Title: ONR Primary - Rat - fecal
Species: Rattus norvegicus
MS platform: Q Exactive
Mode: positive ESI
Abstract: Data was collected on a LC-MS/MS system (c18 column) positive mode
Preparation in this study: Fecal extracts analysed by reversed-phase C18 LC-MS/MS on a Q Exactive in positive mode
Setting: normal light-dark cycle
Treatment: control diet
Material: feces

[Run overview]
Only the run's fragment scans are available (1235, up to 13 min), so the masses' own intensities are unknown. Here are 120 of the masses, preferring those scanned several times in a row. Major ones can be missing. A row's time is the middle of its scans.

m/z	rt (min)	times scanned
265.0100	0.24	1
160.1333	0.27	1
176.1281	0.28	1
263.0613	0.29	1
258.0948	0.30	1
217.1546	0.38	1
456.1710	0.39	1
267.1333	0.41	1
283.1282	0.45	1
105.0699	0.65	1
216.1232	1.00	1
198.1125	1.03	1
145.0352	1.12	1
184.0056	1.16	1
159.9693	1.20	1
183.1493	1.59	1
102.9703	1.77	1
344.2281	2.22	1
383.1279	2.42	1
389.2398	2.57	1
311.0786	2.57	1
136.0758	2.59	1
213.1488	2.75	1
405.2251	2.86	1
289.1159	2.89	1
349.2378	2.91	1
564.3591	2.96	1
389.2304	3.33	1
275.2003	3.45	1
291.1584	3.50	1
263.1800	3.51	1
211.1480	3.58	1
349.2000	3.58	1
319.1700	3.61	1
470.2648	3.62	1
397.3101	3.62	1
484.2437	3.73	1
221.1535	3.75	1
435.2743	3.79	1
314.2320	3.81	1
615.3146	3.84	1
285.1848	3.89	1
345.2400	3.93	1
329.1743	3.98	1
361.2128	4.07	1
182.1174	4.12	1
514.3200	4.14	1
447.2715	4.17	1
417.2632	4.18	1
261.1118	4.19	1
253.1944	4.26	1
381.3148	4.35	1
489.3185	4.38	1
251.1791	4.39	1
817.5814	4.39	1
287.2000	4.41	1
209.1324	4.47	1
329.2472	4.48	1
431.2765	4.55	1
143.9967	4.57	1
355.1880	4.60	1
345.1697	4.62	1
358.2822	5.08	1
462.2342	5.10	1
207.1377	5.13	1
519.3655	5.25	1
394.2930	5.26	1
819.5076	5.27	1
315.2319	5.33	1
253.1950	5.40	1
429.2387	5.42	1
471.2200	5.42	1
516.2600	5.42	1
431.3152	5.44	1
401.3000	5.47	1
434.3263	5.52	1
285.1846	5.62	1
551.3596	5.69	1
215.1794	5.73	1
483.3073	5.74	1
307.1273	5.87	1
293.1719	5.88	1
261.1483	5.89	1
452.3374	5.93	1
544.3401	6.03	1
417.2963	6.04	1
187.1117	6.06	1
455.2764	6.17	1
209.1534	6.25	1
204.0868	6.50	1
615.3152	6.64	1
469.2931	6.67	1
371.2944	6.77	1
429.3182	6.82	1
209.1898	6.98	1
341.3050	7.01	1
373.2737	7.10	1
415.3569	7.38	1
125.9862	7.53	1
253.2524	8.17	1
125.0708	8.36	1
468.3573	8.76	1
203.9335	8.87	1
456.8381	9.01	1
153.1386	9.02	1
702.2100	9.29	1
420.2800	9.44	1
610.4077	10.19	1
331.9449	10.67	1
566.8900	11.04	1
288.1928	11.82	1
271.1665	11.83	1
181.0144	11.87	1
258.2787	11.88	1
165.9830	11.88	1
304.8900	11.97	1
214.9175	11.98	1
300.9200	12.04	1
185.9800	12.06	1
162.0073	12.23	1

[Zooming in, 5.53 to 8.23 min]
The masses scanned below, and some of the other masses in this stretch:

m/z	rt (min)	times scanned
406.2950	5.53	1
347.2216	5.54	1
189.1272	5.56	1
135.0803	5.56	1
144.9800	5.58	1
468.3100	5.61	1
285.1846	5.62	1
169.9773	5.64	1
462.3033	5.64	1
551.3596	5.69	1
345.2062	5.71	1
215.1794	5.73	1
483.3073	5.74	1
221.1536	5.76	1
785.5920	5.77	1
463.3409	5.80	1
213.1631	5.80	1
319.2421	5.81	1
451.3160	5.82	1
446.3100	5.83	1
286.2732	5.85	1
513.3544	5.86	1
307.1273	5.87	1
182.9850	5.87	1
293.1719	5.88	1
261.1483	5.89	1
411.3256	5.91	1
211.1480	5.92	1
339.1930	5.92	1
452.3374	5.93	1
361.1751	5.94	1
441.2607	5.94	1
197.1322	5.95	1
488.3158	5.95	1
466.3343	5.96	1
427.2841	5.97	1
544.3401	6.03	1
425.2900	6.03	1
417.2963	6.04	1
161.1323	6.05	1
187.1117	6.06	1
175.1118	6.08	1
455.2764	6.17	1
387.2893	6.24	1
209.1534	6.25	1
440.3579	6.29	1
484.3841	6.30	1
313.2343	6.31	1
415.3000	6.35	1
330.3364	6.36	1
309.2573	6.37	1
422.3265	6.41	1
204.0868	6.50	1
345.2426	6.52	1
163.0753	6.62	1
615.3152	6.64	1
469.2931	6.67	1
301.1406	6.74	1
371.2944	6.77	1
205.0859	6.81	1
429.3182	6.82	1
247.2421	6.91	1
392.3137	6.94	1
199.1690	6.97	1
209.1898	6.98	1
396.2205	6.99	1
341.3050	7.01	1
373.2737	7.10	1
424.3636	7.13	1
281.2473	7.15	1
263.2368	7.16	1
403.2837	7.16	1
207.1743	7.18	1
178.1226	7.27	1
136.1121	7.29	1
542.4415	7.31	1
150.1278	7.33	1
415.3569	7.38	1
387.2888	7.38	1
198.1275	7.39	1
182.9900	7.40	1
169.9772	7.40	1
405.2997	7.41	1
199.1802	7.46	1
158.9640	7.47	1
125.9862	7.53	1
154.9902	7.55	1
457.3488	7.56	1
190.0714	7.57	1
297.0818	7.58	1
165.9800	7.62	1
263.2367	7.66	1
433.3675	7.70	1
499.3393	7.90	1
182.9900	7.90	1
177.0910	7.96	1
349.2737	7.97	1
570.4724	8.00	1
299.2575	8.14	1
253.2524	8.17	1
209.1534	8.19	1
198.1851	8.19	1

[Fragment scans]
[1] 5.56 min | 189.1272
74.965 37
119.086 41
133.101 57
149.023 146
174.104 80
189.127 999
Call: Tentative composition C13H17O+.

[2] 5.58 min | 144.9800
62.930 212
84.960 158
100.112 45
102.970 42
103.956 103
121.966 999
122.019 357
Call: Reads as inorganic or metal-containing ion. Estimated probability 0.80.

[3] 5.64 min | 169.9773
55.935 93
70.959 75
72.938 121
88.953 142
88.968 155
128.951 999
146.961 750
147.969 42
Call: Reads as inorganic or metal-containing ion. Estimated probability 0.80.

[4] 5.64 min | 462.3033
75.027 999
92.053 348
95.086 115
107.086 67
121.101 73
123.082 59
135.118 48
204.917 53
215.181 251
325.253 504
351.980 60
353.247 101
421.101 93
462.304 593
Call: Likely formula C27H43NO3S ([M+H]+, ion C27H44NO3S+). This scan alone may not settle the call. Estimated probability 0.74.
Peak assignments: m/z 462.304 C27H44NO3S+ precursor; m/z 353.247 C24H33O2+; m/z 325.253 C23H33O+ (C4H11NO2S lost); m/z 215.181 C16H23+; m/z 121.101 C9H13+; m/z 107.086 C8H11+; m/z 95.086 C7H11+; m/z 92.053 C3H10NS+; m/z 75.027 C3H7S+

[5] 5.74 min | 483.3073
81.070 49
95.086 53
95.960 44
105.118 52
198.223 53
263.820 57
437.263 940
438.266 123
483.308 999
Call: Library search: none. No formula scored well. By mass alone: 95.086 C7H11+, 81.070 C6H9+.

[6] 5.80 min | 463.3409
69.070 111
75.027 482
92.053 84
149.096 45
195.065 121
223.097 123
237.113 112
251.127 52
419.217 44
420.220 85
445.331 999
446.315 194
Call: Tentative composition C28H47O5+. Estimated probability 0.66.
Peak assignments: m/z 445.331 C28H45O4+ (H2O lost); m/z 251.127 C14H19O4+; m/z 237.113 C13H17O4+; m/z 223.097 C12H15O4+; m/z 195.065 C10H11O4+; m/z 149.096 C10H13O+; m/z 69.070 C5H9+

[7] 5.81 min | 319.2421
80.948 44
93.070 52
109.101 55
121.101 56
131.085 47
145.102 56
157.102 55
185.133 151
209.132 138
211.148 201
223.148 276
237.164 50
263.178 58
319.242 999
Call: Tentative composition C24H31+. Estimated probability 0.72.
Peak assignments: m/z 319.242 C24H31+ precursor; m/z 237.164 C18H21+ (C6H10 lost); m/z 223.148 C17H19+ (C7H12 lost); m/z 211.148 C16H19+ (C8H12 lost); m/z 209.132 C16H17+ (C8H14 lost); m/z 185.133 C14H17+ (C10H14 lost); m/z 157.102 C12H13+ (C12H18 lost); m/z 145.102 C11H13+ (C13H18 lost); m/z 131.085 C10H11+ (C14H20 lost); m/z 121.101 C9H13+ (C15H18 lost); m/z 109.101 C8H13+; m/z 93.070 C7H9+

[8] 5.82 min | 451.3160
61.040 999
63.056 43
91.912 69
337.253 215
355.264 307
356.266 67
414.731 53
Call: Likely formula C25H42N2O5 ([M+H]+, ion C25H43N2O5+). This scan alone may not settle the call. Estimated probability 0.77.
Peak assignments: m/z 355.264 C24H35O2+; m/z 337.253 C24H33O+
Candidates for C25H42N2O5 [M+H]+, with the chance of each: 0.12 CC(CCC(=O)O)C1CCC2C3C(O)CC4CC(NC(N)=O)CCC4(C)C3CC(O)C12C (in silico); 0.88 not listed

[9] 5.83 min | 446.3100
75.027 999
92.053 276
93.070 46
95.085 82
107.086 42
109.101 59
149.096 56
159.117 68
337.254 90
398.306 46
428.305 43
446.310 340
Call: Tentative composition C27H44NO2S+. Estimated probability 0.51.
Peak assignments: m/z 446.310 C27H44NO2S+ precursor; m/z 398.306 C26H40NO2+ (CH4S lost); m/z 337.254 C24H33O+; m/z 159.117 C12H15+; m/z 149.096 C10H13O+; m/z 109.101 C8H13+; m/z 107.086 C8H11+; m/z 95.085 C7H11+; m/z 93.070 C7H9+; m/z 92.053 C3H10NS+; m/z 75.027 C3H7S+
Candidates for C27H45NO3S [M+H-H2O]+, with the chance of each: 0.14 CSCCNC(=O)CCC(C)C1CCC2C3C(=O)CC4CC(O)CCC4(C)C3CCC12C (in silico); 0.86 not listed

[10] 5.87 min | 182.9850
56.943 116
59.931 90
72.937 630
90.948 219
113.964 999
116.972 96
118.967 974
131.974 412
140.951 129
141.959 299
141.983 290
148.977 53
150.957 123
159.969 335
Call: Reads as inorganic or metal-containing ion. Estimated probability 0.80.

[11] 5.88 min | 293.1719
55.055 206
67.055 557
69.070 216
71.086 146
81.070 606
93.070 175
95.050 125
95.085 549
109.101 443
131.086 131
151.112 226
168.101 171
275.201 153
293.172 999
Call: Tentative composition C15H26NaO4+. The call may need more than this one scan. Estimated probability 0.65.
Peak assignments: m/z 293.172 C15H26NaO4+ precursor; m/z 151.112 C10H15O+ (C5H11NaO3 lost); m/z 131.086 C10H11+; m/z 109.101 C8H13+ (C7H13NaO4 lost); m/z 95.085 C7H11+ (C8H15NaO4 lost); m/z 95.050 C6H7O+ (C9H19NaO3 lost); m/z 93.070 C7H9+; m/z 81.070 C6H9+; m/z 71.086 C5H11+; m/z 69.070 C5H9+; m/z 67.055 C5H7+; m/z 55.055 C4H7+

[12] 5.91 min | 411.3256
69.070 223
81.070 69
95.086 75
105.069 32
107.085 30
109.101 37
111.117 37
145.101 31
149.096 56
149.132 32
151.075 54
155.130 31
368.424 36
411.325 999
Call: Tentative composition C28H43O2+. Estimated probability 0.87.
Peak assignments: m/z 411.325 C28H43O2+ precursor; m/z 151.075 C9H11O2+; m/z 149.132 C11H17+; m/z 149.096 C10H13O+; m/z 145.101 C11H13+; m/z 111.117 C8H15+; m/z 109.101 C8H13+; m/z 107.085 C8H11+; m/z 105.069 C8H9+; m/z 95.086 C7H11+; m/z 81.070 C6H9+; m/z 69.070 C5H9+
Candidates, with the chance of each: 0.10 CC(C)CCCC(C)C1CCC2C3C=CC4=CC(=O)C5OC5(C)C4(C)C3CCC12C as [M+H]+; 0.04 C=C(C)C(=O)OCCCC(C)C1CCC2C3CCC4CC#CCC4(C)C3CCC12C as [M+H]+; 0.04 Ergosterol peroxide, CC(C)C(C)C=CC(C)C1CCC2C1(C)CCC1C23C=CC2(CC(O)CCC12C)OO3 as [M+H-H2O]+; 0.82 not listed

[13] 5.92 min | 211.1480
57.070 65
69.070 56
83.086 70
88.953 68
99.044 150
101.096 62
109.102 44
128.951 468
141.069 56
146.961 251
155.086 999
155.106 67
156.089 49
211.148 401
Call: Composition C16H19+; not identified further. This scan alone may not settle the call. Estimated probability 0.96.
Peak assignments: m/z 211.148 C16H19+ precursor; m/z 155.086 C12H11+ (C4H8 lost); m/z 141.069 C11H9+ (C5H10 lost); m/z 109.102 C8H13+ (C8H6 lost); m/z 83.086 C6H11+ (C10H8 lost); m/z 69.070 C5H9+ (C11H10 lost); m/z 57.070 C4H9+ (C12H10 lost)

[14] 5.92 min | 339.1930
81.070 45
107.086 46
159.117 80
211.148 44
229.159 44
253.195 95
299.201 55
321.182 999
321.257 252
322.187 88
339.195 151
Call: Likely formula C20H28O3 ([M+Na]+, ion C20H28NaO3+). Estimated probability 0.86.
Peak assignments: m/z 339.195 C20H28NaO3+ precursor; m/z 321.182 C20H26NaO2+ (H2O lost); m/z 299.201 C20H27O2+ (HNaO lost); m/z 253.195 C19H25+ (CH3NaO3 lost); m/z 229.159 C16H21O+ (C4H7NaO2 lost); m/z 211.148 C16H19+ (C4H9NaO3 lost); m/z 159.117 C12H15+ (C8H13NaO3 lost); m/z 107.086 C8H11+; m/z 81.070 C6H9+
Candidates for C20H28O3 [M+Na]+, with the chance of each: 0.43 CC(C)(O)c1ccc2c(c1)CCC1C(C)(C(=O)O)CCCC21C; 0.10 CC(C)c1ccc2c(c1)C(O)CC1C(C)(C(=O)O)CCCC21C; 0.47 not listed

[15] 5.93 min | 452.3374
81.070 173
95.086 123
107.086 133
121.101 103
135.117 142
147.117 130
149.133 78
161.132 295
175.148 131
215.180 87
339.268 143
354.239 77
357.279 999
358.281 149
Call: Tentatively CC(=O)OC1CC2CC(O)CCC2(C)C2CCC3(C)C(C(C)CCC(=O)O)CCC3C12 or a related isomer (C26H42O5, [M+NH4]+). Estimated probability 0.51. Class: Steroids and steroid derivatives.
Peak assignments: m/z 357.279 C24H37O2+; m/z 339.268 C24H35O+; m/z 215.180 C16H23+; m/z 175.148 C13H19+; m/z 161.132 C12H17+; m/z 149.133 C11H17+; m/z 147.117 C11H15+; m/z 135.117 C10H15+; m/z 121.101 C9H13+; m/z 107.086 C8H11+; m/z 95.086 C7H11+; m/z 81.070 C6H9+
Candidates for C26H42O5 [M+NH4]+, with the chance of each: 0.09 CC(=O)OC1CC2CC(O)CCC2(C)C2CCC3(C)C(C(C)CCC(=O)O)CCC3C12; 0.05 CC(=O)OC1CCC2(C)C3CCC4(C)C(C(C)CCC(=O)O)CCC4C3CCC2(O)C1; 0.04 CC(=O)OC1CCC2(C)C(C1)CC(O)C1C2CCC2(C)C(C(C)CCC(=O)O)CCC12; 0.03 CC(=O)OC1CCC2(C)C(C1)C(O)CC1C3CCC(C(C)CCC(=O)O)C3(C)CCC12 (in silico); 0.79 not listed

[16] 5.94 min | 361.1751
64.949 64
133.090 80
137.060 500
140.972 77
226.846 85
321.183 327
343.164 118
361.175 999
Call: Comes out with scan 14, and the two masses fit one molecule, C20H28O3, as [M+Na]+ there and [M+2Na-H]+ here. Going by this scan only: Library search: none. Candidate ion formulas, none certain: C15H31NaO6P+ 0.21. Mass differences fit H2O to 343.164.

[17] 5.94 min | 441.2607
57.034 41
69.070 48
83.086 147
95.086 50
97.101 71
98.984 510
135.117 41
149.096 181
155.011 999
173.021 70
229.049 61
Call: Tentatively the lipid LPG O-14:1 (C20H41O8P, [M+H]+). Estimated probability 0.63.
Peak assignments: m/z 229.049 C6H14O7P+; m/z 173.021 C3H10O6P+; m/z 155.011 C3H8O5P+; m/z 149.096 C10H13O+; m/z 135.117 C10H15+; m/z 98.984 H4O4P+; m/z 97.101 C7H13+; m/z 95.086 C7H11+; m/z 83.086 C6H11+; m/z 69.070 C5H9+; m/z 57.034 C3H5O+

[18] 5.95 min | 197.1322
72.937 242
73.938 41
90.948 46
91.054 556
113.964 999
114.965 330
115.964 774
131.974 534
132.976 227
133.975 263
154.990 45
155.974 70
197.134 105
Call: Tentative composition C15H17+. This scan alone may not settle the call. Some main peaks are unassigned, so the spectrum may be mixed.

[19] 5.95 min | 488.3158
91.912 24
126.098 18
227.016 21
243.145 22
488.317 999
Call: Composition C27H47NNaO3S+; not identified further. Another ion of the same compound would help confirm this.

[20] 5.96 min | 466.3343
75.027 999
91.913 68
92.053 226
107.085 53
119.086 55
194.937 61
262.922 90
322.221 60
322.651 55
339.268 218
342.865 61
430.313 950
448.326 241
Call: Tentatively CSCCNC(=O)CCC(C)C1CCC2C3CCC4CC(O)CCC4(C)C3CC(O)C12C or a related isomer (C27H47NO3S, [M+H]+). Estimated probability 0.52.
Peak assignments: m/z 448.326 C27H46NO2S+ (H2O lost); m/z 430.313 C27H44NOS+ (2 H2O lost); m/z 339.268 C24H35O+; m/z 322.221 C19H32NOS+ (C8H16O2 lost); m/z 119.086 C9H11+; m/z 107.085 C8H11+; m/z 92.053 C3H10NS+; m/z 75.027 C3H7S+
Candidates for C27H47NO3S [M+H]+, with the chance of each: 0.29 CSCCNC(=O)CCC(C)C1CCC2C3CCC4CC(O)CCC4(C)C3CC(O)C12C; 0.19 CSCCNC(=O)CCC(C)C1CCC2C3C(O)CC4CC(O)CCC4(C)C3CCC12C; 0.52 not listed

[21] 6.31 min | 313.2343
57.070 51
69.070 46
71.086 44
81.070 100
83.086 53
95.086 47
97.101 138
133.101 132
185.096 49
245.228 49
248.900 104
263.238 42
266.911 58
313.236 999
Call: Likely formula C16H34O4 ([M+Na]+, ion C16H34NaO4+). Another ion of the same compound would help confirm this. Estimated probability 0.92.
Peak assignments: m/z 313.236 C16H34NaO4+ precursor; m/z 133.101 C10H13+; m/z 97.101 C7H13+; m/z 95.086 C7H11+; m/z 83.086 C6H11+; m/z 81.070 C6H9+; m/z 71.086 C5H11+; m/z 69.070 C5H9+; m/z 57.070 C4H9+

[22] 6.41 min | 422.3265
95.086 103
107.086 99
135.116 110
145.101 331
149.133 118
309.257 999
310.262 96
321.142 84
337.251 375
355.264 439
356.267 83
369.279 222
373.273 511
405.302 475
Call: Composition C25H44NO4+; not identified further. Estimated probability 1.00. Class: Steroids and steroid derivatives.
Peak assignments: m/z 405.302 C25H41O4+ (NH3 lost); m/z 373.273 C24H37O3+; m/z 369.279 C25H37O2+ (2 H2O + NH3 lost); m/z 355.264 C24H35O2+; m/z 337.251 C24H33O+; m/z 309.257 C23H33+; m/z 149.133 C11H17+; m/z 145.101 C11H13+; m/z 107.086 C8H11+; m/z 95.086 C7H11+

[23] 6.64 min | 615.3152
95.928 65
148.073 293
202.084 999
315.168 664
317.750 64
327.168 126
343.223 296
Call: Likely formula C33H44N4O6 ([M+Na]+, ion C33H44N4NaO6+). Estimated probability 0.94.
Peak assignments: m/z 343.223 C17H31N2O5+; m/z 202.084 C10H13NNaO2+; m/z 148.073 C7H11NNaO+
Candidates for C33H44N4O6 [M+Na]+, with the chance of each: 0.14 C=CC1=C(C)C(Cc2[nH]c(CC3=C(CCC(=O)O)C(C)C(=CC4NC(=O)C(C)C4CC)N3)c(CCC(=O)O)c2C)NC1=O; 0.86 not listed

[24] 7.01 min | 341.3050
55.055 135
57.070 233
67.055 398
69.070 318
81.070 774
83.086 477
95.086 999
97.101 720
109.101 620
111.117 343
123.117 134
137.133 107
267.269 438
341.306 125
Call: Composition C21H41O3+; not identified further. Estimated probability 1.00.
Peak assignments: m/z 341.306 C21H41O3+ precursor; m/z 267.269 C18H35O+ (C3H6O2 lost); m/z 137.133 C10H17+; m/z 123.117 C9H15+; m/z 111.117 C8H15+; m/z 109.101 C8H13+; m/z 97.101 C7H13+; m/z 95.086 C7H11+; m/z 83.086 C6H11+; m/z 81.070 C6H9+; m/z 69.070 C5H9+; m/z 67.055 C5H7+; m/z 57.070 C4H9+; m/z 55.055 C4H7+

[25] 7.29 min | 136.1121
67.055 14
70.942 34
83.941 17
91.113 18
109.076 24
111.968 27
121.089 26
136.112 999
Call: Composition C9H14N+; not identified further.

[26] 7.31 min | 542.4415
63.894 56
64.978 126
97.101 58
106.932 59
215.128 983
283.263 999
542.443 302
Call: Tentative composition C31H60NO6+. Estimated probability 0.67.
Peak assignments: m/z 542.443 C31H60NO6+ precursor; m/z 283.263 C18H35O2+; m/z 215.128 C11H19O4+; m/z 97.101 C7H13+
Candidates for C31H60NO6 [M]+, with the chance of each: 0.15 CCCCCCCCCCCCCCCC(=O)OCC[N+](C)(C)CCOC(=O)CCCCCCCC(=O)O (in silico); 0.85 not listed

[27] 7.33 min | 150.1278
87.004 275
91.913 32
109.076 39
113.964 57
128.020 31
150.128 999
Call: Tentative composition C10H16N+.

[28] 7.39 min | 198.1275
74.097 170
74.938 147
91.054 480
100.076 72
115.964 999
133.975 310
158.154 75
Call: Composition C14H16N+; not identified further. Some main peaks are unassigned, so the spectrum may be mixed.

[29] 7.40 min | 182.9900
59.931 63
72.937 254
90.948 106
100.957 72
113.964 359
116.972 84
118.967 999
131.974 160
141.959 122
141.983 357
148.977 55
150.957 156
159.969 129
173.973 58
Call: Reads as inorganic or metal-containing ion. Estimated probability 0.80.

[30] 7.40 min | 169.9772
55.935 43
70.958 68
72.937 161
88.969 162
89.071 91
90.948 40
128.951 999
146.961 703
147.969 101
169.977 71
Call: Reads as inorganic or metal-containing ion. Estimated probability 0.80.

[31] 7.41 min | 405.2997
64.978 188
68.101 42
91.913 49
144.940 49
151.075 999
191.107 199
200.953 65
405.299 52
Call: Tentatively 11'-Carboxy-gamma-chromanol, Cc1c(O)cc2c(c1C)OC(C)(CCCC(C)CCCC(C)CCC(=O)O)CC2 or a related isomer (C25H40O4, [M+H]+). Estimated probability 0.51.
Peak assignments: m/z 405.299 C25H41O4+ precursor; m/z 191.107 C12H15O2+; m/z 151.075 C9H11O2+
Candidates for C25H40O4 [M+H]+, with the chance of each: 0.42 11'-Carboxy-gamma-chromanol, Cc1c(O)cc2c(c1C)OC(C)(CCCC(C)CCCC(C)CCC(=O)O)CC2; 0.58 not listed

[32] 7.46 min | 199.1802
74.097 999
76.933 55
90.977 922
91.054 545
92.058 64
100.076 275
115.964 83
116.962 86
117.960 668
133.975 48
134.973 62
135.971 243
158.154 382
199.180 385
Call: Tentative composition C11H23N2O+. Estimated probability 0.61. Class: Organic carbonic acids and derivatives.
Peak assignments: m/z 199.180 C11H23N2O+ precursor; m/z 158.154 C9H20NO+ (C2H3N lost); m/z 100.076 C5H10NO+ (C6H13N lost); m/z 91.054 C7H7+; m/z 74.097 C4H12N+ (C7H11NO lost)

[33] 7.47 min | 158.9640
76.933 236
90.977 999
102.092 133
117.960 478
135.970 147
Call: Reads as salt cluster ion. Estimated probability 0.80.

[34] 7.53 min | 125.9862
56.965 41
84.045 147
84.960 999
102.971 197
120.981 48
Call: Probably not a sample metabolite as such: calcium adduct ion, CaC3H4NO2+. Estimated probability 0.65.

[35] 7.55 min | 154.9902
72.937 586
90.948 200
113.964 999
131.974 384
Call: Reads as inorganic or metal-containing ion. Estimated probability 0.80.

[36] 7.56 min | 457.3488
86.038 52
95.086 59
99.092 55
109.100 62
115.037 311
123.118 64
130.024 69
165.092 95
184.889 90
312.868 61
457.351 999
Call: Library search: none. No formula scored well. By mass alone: 165.092 C10H13O2+, 99.092 C5H11N2+, 95.086 C7H11+.

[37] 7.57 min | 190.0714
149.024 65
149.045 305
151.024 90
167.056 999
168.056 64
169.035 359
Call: Reads as siloxane background ion. Estimated probability 0.95.

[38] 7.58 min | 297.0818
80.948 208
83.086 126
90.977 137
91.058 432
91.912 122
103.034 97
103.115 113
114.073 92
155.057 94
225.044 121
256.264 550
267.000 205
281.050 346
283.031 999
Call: Reads as metal adduct ion. This scan alone may not settle the call. Estimated probability 0.75.

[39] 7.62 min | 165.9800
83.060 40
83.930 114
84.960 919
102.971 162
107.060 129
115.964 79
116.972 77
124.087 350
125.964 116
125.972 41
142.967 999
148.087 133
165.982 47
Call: Reads as inorganic or metal-containing ion. This scan alone may not settle the call. Estimated probability 0.78.

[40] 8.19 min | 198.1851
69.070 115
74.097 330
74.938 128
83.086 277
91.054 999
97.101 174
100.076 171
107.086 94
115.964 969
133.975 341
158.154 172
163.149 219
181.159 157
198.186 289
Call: Composition C12H24NO+; not identified further. Estimated probability 0.99.
Peak assignments: m/z 198.186 C12H24NO+ precursor; m/z 181.159 C12H21O+ (NH3 lost); m/z 163.149 C12H19+ (H2O + NH3 lost); m/z 158.154 C9H20NO+ (C3H4 lost); m/z 107.086 C8H11+; m/z 100.076 C5H10NO+ (C7H14 lost); m/z 97.101 C7H13+ (C5H11NO lost); m/z 91.054 C7H7+; m/z 83.086 C6H11+ (C6H13NO lost); m/z 74.097 C4H12N+ (C8H12O lost); m/z 69.070 C5H9+ (C7H15NO lost)

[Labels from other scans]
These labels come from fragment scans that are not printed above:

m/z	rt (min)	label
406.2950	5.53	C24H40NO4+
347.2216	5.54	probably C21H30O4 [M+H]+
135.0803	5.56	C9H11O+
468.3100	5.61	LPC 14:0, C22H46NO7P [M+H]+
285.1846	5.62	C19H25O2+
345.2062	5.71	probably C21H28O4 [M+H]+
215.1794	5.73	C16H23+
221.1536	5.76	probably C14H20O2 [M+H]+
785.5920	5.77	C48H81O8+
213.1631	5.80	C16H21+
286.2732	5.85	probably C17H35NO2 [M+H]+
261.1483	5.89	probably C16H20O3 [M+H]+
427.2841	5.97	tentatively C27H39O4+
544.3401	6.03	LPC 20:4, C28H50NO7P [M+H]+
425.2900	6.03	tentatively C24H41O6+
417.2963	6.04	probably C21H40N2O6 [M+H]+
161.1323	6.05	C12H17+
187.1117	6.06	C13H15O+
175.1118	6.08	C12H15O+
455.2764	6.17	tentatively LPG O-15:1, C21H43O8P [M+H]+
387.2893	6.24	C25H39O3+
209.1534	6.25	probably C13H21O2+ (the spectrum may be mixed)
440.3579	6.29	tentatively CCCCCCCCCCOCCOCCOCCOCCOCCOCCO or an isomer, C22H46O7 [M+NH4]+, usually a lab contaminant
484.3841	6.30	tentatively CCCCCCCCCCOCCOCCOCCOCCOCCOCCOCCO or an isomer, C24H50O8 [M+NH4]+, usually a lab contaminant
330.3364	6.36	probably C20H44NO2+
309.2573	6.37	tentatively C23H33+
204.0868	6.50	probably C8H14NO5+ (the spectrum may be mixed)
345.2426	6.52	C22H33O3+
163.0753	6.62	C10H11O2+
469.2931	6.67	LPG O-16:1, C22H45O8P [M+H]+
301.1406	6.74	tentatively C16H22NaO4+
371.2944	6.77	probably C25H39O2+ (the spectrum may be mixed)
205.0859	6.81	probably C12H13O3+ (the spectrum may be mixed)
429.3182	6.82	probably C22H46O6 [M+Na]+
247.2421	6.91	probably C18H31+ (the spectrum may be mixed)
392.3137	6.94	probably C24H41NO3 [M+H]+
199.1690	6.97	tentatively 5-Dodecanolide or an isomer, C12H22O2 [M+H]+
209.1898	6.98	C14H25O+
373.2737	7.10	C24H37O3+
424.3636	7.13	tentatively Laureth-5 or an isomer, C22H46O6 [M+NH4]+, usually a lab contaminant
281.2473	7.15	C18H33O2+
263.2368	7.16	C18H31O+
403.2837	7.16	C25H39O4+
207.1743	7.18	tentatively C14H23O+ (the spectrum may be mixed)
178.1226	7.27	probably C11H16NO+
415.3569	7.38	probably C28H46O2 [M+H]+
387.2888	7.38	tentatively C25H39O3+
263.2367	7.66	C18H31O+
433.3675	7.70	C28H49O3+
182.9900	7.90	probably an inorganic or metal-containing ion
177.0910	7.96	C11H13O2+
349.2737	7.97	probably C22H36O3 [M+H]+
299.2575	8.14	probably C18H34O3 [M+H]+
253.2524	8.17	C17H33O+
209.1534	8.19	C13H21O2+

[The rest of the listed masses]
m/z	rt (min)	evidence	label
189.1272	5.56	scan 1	tentatively C13H17O+
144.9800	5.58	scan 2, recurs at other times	probably an inorganic or metal-containing ion (perhaps background, or a peak's tail)
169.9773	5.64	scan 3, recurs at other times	probably an inorganic or metal-containing ion (perhaps background, or a peak's tail)
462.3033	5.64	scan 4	probably C27H43NO3S [M+H]+
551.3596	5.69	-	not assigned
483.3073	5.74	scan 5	not assigned
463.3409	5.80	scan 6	tentatively C28H47O5+
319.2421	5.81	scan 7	tentatively C24H31+
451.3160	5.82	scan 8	probably C25H42N2O5 [M+H]+
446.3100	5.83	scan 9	tentatively C27H44NO2S+
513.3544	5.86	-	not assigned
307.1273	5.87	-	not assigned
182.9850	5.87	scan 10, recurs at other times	probably an inorganic or metal-containing ion (perhaps background, or a peak's tail)
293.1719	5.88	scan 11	tentatively C15H26NaO4+
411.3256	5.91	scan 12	tentatively C28H43O2+
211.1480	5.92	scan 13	probably C16H19+
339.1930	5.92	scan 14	probably C20H28O3 [M+Na]+
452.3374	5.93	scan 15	tentatively CC(=O)OC1CC2CC(O)CCC2(C)C2CCC3(C)C(C(C)CCC(=O)O)CCC3C12 or an isomer, C26H42O5 [M+NH4]+
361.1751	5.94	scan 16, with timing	probably [M+2Na-H]+ of the molecule that gives 339.1930 (C20H28O3)
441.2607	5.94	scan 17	tentatively LPG O-14:1, C20H41O8P [M+H]+
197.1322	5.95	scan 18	tentatively C15H17+ (the spectrum may be mixed)
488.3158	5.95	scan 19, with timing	probably [M+Na]+ of the molecule that gives 466.3343 (C27H47NO3S)
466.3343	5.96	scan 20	tentatively CSCCNC(=O)CCC(C)C1CCC2C3CCC4CC(O)CCC4(C)C3CC(O)C12C or an isomer, C27H47NO3S [M+H]+
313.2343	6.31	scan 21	probably C16H34O4 [M+Na]+
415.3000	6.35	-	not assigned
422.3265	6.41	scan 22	C25H44NO4+
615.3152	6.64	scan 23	probably C33H44N4O6 [M+Na]+
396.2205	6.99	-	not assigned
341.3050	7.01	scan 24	C21H41O3+
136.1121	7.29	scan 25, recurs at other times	probably C9H14N+ (perhaps background, or a peak's tail)
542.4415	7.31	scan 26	tentatively C31H60NO6+
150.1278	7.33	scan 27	tentatively C10H16N+
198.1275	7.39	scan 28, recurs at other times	probably C14H16N+ (the spectrum may be mixed) (perhaps background, or a peak's tail)
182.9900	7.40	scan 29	probably an inorganic or metal-containing ion
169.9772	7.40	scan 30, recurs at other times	probably an inorganic or metal-containing ion (perhaps background, or a peak's tail)
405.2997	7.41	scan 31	tentatively 11'-Carboxy-gamma-chromanol or an isomer, C25H40O4 [M+H]+
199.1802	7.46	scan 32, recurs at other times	tentatively C11H23N2O+ (perhaps background, or a peak's tail)
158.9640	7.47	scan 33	probably a salt cluster ion
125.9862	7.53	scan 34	probably a calcium adduct ion
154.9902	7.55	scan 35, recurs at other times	probably an inorganic or metal-containing ion (perhaps background, or a peak's tail)
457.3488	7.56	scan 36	not assigned
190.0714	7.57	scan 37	probably a siloxane background ion
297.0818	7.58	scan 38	probably a metal adduct ion
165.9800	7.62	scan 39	probably an inorganic or metal-containing ion
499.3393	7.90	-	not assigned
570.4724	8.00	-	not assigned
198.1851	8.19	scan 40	C12H24NO+

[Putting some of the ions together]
- At 5.92 min, 2 masses probably come from one molecule, C20H28O3: 339.1930 [M+Na]+ and 361.1751 [M+2Na-H]+.
- At 5.96 min, 2 masses probably come from one molecule, tentatively CSCCNC(=O)CCC(C)C1CCC2C3CCC4CC(O)CCC4(C)C3CC(O)C12C or an isomer (C27H47NO3S): 466.3343 [M+H]+ and 488.3158 [M+Na]+.